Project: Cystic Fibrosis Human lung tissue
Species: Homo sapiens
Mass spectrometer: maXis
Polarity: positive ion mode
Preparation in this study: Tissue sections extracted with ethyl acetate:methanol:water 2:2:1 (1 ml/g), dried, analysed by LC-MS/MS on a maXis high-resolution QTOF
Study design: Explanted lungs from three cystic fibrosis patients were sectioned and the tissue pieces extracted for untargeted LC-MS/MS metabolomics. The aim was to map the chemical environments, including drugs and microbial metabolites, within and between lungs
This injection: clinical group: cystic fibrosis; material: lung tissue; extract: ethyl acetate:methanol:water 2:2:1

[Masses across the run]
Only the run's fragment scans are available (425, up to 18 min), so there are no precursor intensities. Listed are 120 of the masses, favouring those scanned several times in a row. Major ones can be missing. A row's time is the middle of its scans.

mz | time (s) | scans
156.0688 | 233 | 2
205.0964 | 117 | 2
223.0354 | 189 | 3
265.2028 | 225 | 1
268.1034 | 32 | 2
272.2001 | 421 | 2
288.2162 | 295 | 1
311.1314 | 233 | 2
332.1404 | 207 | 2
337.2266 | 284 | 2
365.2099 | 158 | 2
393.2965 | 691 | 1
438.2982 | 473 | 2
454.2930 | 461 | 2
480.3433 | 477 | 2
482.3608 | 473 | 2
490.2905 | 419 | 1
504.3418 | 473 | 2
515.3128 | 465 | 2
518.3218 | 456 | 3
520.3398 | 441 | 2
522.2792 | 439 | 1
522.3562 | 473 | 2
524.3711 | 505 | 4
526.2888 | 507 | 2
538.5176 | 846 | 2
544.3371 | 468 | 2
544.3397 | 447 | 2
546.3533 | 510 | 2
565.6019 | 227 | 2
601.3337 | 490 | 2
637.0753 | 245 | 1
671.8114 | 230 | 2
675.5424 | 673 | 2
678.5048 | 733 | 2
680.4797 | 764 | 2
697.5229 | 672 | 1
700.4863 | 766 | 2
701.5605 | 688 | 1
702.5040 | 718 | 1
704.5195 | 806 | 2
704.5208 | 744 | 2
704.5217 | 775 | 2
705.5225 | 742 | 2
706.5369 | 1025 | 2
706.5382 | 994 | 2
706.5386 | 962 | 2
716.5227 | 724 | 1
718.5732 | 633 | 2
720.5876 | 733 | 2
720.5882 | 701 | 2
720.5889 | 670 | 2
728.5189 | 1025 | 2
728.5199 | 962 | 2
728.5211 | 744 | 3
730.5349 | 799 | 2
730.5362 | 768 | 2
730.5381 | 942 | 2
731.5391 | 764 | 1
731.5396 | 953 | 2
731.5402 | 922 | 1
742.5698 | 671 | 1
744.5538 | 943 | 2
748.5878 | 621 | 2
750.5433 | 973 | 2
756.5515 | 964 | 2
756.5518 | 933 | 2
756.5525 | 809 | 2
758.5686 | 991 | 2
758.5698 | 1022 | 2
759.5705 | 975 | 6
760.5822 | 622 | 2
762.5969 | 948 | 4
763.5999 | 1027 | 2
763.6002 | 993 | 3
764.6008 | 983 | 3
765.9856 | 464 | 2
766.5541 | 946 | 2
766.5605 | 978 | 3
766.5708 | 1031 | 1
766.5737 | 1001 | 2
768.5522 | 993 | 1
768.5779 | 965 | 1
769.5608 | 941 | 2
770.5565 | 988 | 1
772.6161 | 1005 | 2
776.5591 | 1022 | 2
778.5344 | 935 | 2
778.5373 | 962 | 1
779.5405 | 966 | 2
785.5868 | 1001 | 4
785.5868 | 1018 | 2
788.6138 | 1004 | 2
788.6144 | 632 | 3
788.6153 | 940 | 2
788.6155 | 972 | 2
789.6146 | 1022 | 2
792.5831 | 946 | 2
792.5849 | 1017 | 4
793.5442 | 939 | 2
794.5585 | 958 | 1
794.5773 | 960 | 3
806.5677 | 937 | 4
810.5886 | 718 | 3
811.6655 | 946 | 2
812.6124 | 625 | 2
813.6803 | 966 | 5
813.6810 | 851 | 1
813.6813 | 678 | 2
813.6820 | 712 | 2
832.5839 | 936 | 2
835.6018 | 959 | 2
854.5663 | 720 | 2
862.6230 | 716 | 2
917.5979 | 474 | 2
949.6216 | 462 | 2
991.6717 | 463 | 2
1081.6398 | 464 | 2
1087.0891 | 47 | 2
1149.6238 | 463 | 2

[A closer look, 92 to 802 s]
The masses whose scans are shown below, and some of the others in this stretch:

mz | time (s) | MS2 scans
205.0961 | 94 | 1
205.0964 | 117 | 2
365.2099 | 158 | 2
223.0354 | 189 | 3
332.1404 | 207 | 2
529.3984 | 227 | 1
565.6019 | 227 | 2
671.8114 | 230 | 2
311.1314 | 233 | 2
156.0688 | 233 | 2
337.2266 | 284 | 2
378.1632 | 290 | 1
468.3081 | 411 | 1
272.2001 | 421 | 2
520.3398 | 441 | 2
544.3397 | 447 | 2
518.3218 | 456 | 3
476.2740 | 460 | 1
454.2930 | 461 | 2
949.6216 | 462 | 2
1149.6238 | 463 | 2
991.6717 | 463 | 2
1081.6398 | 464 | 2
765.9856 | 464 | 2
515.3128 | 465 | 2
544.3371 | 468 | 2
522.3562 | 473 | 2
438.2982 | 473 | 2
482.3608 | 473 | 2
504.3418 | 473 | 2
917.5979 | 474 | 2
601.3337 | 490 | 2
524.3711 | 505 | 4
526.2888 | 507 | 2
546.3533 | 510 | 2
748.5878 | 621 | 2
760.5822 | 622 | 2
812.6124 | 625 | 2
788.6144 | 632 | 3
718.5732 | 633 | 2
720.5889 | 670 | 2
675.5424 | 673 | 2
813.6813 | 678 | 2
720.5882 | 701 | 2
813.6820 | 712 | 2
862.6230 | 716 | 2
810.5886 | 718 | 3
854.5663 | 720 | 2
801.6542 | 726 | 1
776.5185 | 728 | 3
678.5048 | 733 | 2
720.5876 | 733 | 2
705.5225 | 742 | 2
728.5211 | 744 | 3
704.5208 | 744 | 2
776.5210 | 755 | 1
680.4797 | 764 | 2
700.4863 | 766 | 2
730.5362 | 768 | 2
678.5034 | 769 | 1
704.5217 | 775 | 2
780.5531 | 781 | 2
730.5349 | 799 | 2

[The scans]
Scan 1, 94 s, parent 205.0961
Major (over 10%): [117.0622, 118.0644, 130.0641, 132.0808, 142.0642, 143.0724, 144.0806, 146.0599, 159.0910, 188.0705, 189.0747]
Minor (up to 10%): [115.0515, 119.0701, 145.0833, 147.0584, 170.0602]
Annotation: Tryptophan, C11H12N2O2, [M+H]+, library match (level 2). SMILES C(=O)(O)C(N)Cc1c[nH]c2ccccc12. Belongs to Indoles and derivatives.
Assigned peaks: 115.0515 = C4H7N2O2+ (C7H6 lost); 118.0644 = C8H8N+ (C3H5NO2 lost); 130.0641 = C9H8N+ indolylmethyl (quinolinium); 132.0808 = C9H10N+ (C2H3NO2 lost); 142.0642 = C10H8N+ (CH5NO2 lost); 144.0806 = C10H10N+ (CH3NO2 lost); 146.0599 = C9H8NO+ (C2H5NO lost); 159.0910 = C10H11N2+ tryptophan immonium; 170.0602 = C11H8NO+ (H2O + NH3 lost); 188.0705 = C11H10NO2+ (NH3 lost)

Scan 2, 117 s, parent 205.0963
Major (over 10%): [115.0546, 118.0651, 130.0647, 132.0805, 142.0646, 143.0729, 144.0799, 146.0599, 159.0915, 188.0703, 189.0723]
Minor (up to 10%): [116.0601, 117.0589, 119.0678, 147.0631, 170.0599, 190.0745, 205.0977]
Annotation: Level 2: Tryptophan | C11H12N2O2 | [M+H]+ | NC(Cc1c[nH]c2ccccc12)C(=O)O. (Organoheterocyclic compounds / Indoles and derivatives).
Assigned peaks: 115.0546 = C9H7+ (C2H6N2O2 lost); 118.0651 = C8H8N+ (C3H5NO2 lost); 130.0647 = C9H8N+ indolylmethyl (quinolinium); 132.0805 = C9H10N+ (C2H3NO2 lost); 142.0646 = C10H8N+ (CH5NO2 lost); 144.0799 = C10H10N+ (CH3NO2 lost); 146.0599 = C9H8NO+ (C2H5NO lost); 159.0915 = C10H11N2+ tryptophan immonium; 170.0599 = C11H8NO+ (H2O + NH3 lost); 188.0703 = C11H10NO2+ (NH3 lost); 205.0977 = C11H13N2O2+ (precursor)

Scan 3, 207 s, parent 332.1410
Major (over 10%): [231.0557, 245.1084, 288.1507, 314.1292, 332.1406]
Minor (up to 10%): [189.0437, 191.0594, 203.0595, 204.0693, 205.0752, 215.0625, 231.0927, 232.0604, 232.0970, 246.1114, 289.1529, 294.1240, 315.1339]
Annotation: C17H19FN3O3+; most likely C17H18FN3O3 as [M+H]+. No structure assigned. (p = 0.99). Likely class: Quinolines and derivatives.
Assigned peaks: 191.0594 = C10H8FN2O+; 215.0625 = C12H8FN2O+; 231.0557 = C12H8FN2O2+; 232.0970 = C13H14NO3+; 288.1507 = C16H19FN3O+ (CO2 lost); 314.1292 = C17H17FN3O2+ (H2O lost); 332.1406 = C17H19FN3O3+ (precursor)

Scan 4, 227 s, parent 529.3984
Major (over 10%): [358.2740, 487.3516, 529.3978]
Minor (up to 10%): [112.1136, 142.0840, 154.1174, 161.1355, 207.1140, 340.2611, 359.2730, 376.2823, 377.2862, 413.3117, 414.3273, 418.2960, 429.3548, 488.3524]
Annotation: C32H53N2O4, seen as [M]+; assigned to Rocuronium, C=CC[N+]1(C2CC3C4CCC5CC(O)C(N6CCOCC6)CC5(C)C4CCC3(C)C2OC(C)=O)CCCC1. (p = 0.91). Likely class: Steroids and steroid derivatives.
Assigned peaks: 207.1140 = C11H15N2O2+; 340.2611 = C23H34NO+; 358.2740 = C23H36NO2+; 376.2823 = C23H38NO3+; 413.3117 = C26H41N2O2+; 418.2960 = C25H40NO4+; 487.3516 = C29H47N2O4+ (C3H6 lost); 529.3978 = C32H53N2O4+ (precursor)
Ranked candidates for C32H53N2O4 [M]+: Rocuronium, C=CC[N+]1(C2CC3C4CCC5CC(O)C(N6CCOCC6)CC5(C)C4CCC3(C)C2OC(C)=O)CCCC1: 0.91; something else: 0.09

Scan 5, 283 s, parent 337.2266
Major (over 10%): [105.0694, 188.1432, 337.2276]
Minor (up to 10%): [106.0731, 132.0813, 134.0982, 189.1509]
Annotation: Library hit: N(C(=O)CC)(c1ccccc1)C1CCN(CCc2ccccc2)CC1; C22H28N2O; [M+H]+. Compound class: Piperidines.
Assigned peaks: 105.0694 = C8H9+; 132.0813 = C9H10N+; 188.1432 = C13H18N+; 337.2276 = C22H29N2O+ (precursor)

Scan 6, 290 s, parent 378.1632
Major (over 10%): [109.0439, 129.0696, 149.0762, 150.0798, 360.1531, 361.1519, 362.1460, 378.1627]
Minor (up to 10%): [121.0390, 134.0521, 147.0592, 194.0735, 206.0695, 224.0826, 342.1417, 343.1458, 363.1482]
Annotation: [M+H]+, C21H25ClFNO2, OC(CCCN1CCC(O)(c2ccc(Cl)cc2)CC1)c1ccc(F)cc1, Reduced haloperidol [level 2].
Assigned peaks: 109.0439 = C7H6F+ fluorobenzyl; 147.0592 = C10H8F+; 149.0762 = C10H10F+; 342.1417 = C21H22ClFN+ (2 H2O lost); 343.1458 = C21H24ClO2+ (H2FN lost); 360.1531 = C21H24ClFNO+ (H2O lost); 378.1627 = C21H26ClFNO2+ (precursor)

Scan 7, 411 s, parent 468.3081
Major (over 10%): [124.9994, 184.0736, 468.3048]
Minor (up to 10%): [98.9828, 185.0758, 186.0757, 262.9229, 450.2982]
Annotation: Ion formula C22H47NO7P+; adduct and structure open. (p = 1.00) Likely class: Glycerophospholipids.

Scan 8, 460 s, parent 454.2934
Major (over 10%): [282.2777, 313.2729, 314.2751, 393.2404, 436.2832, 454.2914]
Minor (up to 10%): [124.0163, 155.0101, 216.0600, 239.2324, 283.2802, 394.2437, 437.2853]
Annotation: LPE 16:0, C21H44NO7P, [M+H]+; lysophosphatidylethanolamine by its class-specific fragments.
Assigned peaks: 282.2777 = C18H36NO+; 313.2729 = C19H37O3+; 393.2404 = C19H38O6P+ (C2H7NO lost); 436.2832 = C21H43NO6P+ (H2O lost); 454.2914 = C21H45NO7P+ (precursor)

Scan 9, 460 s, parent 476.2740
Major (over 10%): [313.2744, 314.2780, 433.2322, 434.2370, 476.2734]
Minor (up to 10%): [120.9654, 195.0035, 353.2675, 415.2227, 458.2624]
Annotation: Comes out with scan 8, and the two masses fit one molecule, C21H44NO7P, as [M+H]+ there and [M+Na]+ here. [M+Na]+ of LPE 16:0, C21H44NO7P; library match, given at the level the spectrum supports. Class: lysophosphatidylethanolamine.
Assigned peaks: 313.2744 = C19H37O3+; 353.2675 = C19H38NaO4+; 415.2227 = C19H37NaO6P+ (C2H7NO lost); 433.2322 = C19H39NaO7P+ (C2H5N lost); 458.2624 = C21H42NNaO6P+ (H2O lost); 476.2734 = C21H44NNaO7P+ (precursor)

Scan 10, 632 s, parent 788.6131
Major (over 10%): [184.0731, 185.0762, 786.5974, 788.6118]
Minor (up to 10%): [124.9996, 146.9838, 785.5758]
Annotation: C44H87NO8P+; most likely C44H86NO8P as [M+H]+. No structure assigned. A better scan would help confirm this. (p = 0.74)

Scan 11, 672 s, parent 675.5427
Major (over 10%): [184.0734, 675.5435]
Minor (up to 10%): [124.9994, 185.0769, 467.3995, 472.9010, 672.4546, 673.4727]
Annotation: Level 3: SM 32:1;O2 | C37H75N2O6P | [M+H]+.

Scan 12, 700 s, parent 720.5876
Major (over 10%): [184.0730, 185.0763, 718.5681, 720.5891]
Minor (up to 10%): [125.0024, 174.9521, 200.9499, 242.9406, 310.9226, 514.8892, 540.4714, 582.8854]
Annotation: ether phosphatidylcholine; PC O-32:0; C40H82NO7P; [M+H]+.

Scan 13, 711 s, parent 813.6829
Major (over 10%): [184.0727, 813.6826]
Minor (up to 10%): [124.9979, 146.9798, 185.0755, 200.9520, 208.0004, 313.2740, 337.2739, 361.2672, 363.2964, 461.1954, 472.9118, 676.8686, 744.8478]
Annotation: C47H94N2O6P+; most likely C47H93N2O6P as [M+H]+. No structure assigned. (p = 0.93). Likely class: Sphingolipids.
Assigned peaks: 208.0004 = C5H7NO6P+; 813.6826 = C47H94N2O6P+ (precursor)

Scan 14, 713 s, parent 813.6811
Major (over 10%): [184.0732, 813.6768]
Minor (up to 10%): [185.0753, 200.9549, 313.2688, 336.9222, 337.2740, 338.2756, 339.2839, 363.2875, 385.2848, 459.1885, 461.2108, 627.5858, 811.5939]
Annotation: [M+H]+ of SM 42:2;O2, C47H93N2O6P (rule-based lipid annotation).

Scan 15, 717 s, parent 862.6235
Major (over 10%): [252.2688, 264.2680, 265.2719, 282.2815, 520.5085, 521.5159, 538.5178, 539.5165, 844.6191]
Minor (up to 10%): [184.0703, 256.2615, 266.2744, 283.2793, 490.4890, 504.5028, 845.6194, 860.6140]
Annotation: Hex2Cer 18:1;O2/16:0, C46H87NO13, [M+H]+ (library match). Class: dihexosylceramide.
Assigned peaks: 252.2688 = C17H34N+; 256.2615 = C16H34NO+; 264.2680 = C18H34N+; 520.5085 = C34H66NO2+; 538.5178 = C34H68NO3+; 844.6191 = C46H86NO12+ (H2O lost)

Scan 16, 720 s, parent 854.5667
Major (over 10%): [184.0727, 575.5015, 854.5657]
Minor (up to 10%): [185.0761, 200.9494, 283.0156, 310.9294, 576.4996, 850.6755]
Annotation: Lipid: PC 42:10 (C50H80NO8P, [M+H]+).
Assigned peaks: 283.0156 = C15H8O4P+; 575.5015 = C37H67O4+; 576.4996 = C36H66NO4+; 854.5657 = C50H81NO8P+ (precursor)

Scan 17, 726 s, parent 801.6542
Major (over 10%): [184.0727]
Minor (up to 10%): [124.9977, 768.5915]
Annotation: A weak lead: PC O-38:2, C46H90NO7P, [M+H]+. What was isolated is the M+1 isotope of that ion. (p = 0.65)

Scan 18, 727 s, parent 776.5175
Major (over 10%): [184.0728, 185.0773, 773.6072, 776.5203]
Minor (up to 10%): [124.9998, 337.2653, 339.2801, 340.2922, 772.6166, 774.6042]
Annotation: Level 3: PC 36:7 | C44H74NO8P | [M+H]+. Only the total of carbons and double bonds is known.

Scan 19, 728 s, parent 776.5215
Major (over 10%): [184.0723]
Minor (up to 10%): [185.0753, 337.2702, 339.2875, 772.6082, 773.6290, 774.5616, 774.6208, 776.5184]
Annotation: Lipid: PC 36:7 (C44H74NO8P, [M+H]+).
Assigned peaks: 337.2702 = C21H37O3+; 339.2875 = C21H39O3+; 776.5184 = C44H75NO8P+ (precursor)

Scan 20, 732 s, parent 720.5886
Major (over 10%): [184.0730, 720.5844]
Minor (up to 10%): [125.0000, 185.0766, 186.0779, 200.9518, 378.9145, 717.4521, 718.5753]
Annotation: ether phosphatidylcholine; PC O-32:0; C40H82NO7P; [M+H]+.

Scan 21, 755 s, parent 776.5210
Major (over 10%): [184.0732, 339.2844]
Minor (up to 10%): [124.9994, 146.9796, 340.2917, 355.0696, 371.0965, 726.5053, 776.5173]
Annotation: C44H75NO8P+; most likely C44H74NO8P as [M+H]+. No structure assigned. (p = 0.95) Likely class: Glycerophospholipids.

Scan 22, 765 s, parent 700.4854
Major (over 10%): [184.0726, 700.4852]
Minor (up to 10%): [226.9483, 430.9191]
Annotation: Ion formula C36H72NNaO8P+; adduct and structure open. (p = 0.94) Likely class: Glycerophospholipids. Another ion of the same compound would help confirm this.

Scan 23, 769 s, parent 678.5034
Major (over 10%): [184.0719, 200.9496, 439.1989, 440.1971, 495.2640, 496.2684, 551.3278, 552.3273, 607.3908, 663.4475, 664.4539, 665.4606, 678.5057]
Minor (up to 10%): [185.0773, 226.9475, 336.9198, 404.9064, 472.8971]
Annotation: phosphatidylcholine; PC 28:0; C36H72NO8P; [M+H]+.

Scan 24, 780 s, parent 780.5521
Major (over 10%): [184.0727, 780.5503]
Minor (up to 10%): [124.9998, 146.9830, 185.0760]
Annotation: C44H79NO8P+; most likely C44H78NO8P as [M+H]+. No structure assigned. (p = 0.86) Likely class: Glycerophospholipids. A better scan would help confirm this.

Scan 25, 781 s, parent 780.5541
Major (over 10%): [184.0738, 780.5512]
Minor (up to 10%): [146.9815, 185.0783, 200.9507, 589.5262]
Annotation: C44H79NO8P+; most likely C44H78NO8P as [M+H]+. No structure assigned. (p = 0.95) Likely class: Glycerophospholipids.

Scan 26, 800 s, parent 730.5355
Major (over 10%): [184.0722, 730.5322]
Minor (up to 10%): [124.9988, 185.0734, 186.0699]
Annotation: C40H77NO8P+; most likely C40H76NO8P as [M+H]+. No structure assigned. (p = 0.86) Likely class: Glycerophospholipids.

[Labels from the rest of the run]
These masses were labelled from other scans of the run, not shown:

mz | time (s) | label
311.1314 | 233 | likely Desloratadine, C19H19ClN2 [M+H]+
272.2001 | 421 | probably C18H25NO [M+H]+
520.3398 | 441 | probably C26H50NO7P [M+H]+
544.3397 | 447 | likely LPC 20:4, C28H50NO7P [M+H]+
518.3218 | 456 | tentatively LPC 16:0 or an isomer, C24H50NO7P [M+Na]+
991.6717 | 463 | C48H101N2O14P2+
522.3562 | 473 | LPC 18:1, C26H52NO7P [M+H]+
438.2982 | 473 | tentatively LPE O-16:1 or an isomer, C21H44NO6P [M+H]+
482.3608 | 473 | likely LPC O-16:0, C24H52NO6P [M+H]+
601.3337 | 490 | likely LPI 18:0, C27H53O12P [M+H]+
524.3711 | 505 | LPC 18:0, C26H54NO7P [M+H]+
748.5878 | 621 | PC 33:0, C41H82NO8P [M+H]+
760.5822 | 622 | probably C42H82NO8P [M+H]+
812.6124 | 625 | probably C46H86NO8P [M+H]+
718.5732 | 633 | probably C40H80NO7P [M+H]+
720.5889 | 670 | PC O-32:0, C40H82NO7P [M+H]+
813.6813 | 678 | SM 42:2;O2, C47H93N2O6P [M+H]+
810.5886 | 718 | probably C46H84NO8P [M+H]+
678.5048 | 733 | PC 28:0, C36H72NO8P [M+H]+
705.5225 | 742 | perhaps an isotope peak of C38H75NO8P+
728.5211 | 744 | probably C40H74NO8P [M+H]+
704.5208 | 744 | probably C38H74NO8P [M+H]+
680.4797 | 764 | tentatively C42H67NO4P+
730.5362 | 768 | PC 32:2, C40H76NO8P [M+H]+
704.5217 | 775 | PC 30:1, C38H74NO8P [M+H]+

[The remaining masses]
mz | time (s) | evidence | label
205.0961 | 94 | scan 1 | putatively Tryptophan, C11H12N2O2 [M+H]+
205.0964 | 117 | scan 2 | putatively Tryptophan, C11H12N2O2 [M+H]+
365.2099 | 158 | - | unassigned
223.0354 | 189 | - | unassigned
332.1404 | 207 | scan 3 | probably C17H18FN3O3 [M+H]+
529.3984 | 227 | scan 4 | Rocuronium, C32H53N2O4 [M]+
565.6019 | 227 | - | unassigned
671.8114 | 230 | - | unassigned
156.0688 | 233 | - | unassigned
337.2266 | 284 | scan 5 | putatively CCC(=O)N(c1ccccc1)C1CCN(CCc2ccccc2)CC1, C22H28N2O [M+H]+
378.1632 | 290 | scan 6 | putatively Reduced haloperidol, C21H25ClFNO2 [M+H]+
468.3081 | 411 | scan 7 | C22H47NO7P+
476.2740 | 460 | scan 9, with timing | probably [M+Na]+ of the molecule that gives 454.2930 (LPE 16:0)
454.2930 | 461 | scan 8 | LPE 16:0, C21H44NO7P [M+H]+
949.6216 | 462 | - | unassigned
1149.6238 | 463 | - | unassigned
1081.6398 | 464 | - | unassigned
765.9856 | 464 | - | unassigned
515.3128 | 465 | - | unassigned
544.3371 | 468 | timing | probably [M+Na]+ of the molecule that gives 522.3562 (LPC 18:1)
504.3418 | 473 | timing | probably [M+Na]+ of the molecule that gives 482.3608 (likely LPC O-16:0)
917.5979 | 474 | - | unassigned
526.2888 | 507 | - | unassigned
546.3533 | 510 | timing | probably [M+Na]+ of the molecule that gives 524.3711 (LPC 18:0)
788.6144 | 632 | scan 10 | probably C44H86NO8P [M+H]+
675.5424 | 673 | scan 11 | SM 32:1;O2, C37H75N2O6P [M+H]+
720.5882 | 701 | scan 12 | PC O-32:0, C40H82NO7P [M+H]+
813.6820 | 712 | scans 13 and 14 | SM 42:2;O2, C47H93N2O6P [M+H]+
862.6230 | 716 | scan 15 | putatively Hex2Cer 18:1;O2/16:0, C46H87NO13 [M+H]+
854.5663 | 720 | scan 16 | PC 42:10, C50H80NO8P [M+H]+
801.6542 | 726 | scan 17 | perhaps an isotope peak of C46H91NO7P+
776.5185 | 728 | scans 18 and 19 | PC 36:7, C44H74NO8P [M+H]+
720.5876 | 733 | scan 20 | PC O-32:0, C40H82NO7P [M+H]+
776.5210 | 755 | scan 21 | probably C44H74NO8P [M+H]+
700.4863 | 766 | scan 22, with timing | probably [M+Na]+ of the molecule that gives 678.5034 (PC 28:0)
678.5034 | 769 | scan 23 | PC 28:0, C36H72NO8P [M+H]+
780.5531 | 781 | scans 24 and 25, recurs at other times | probably C44H78NO8P [M+H]+ (perhaps background, or a peak's tail)
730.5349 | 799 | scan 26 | probably C40H76NO8P [M+H]+

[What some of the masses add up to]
- At 461 s, 2 masses probably come from one molecule, LPE 16:0 (C21H44NO7P): 454.2930 [M+H]+ and 476.2740 [M+Na]+.
- At 473 s, 2 masses probably come from one molecule, LPC 18:1 (C26H52NO7P): 522.3562 [M+H]+ and 544.3371 [M+Na]+.
- At 473 s, 2 masses probably come from one molecule, likely LPC O-16:0 (C24H52NO6P): 482.3608 [M+H]+ and 504.3418 [M+Na]+.
- At 505 s, 2 masses probably come from one molecule, LPC 18:0 (C26H54NO7P): 524.3711 [M+H]+ and 546.3533 [M+Na]+.
- At 769 s, 2 masses probably come from one molecule, PC 28:0 (C36H72NO8P): 678.5034 [M+H]+ and 700.4863 [M+Na]+.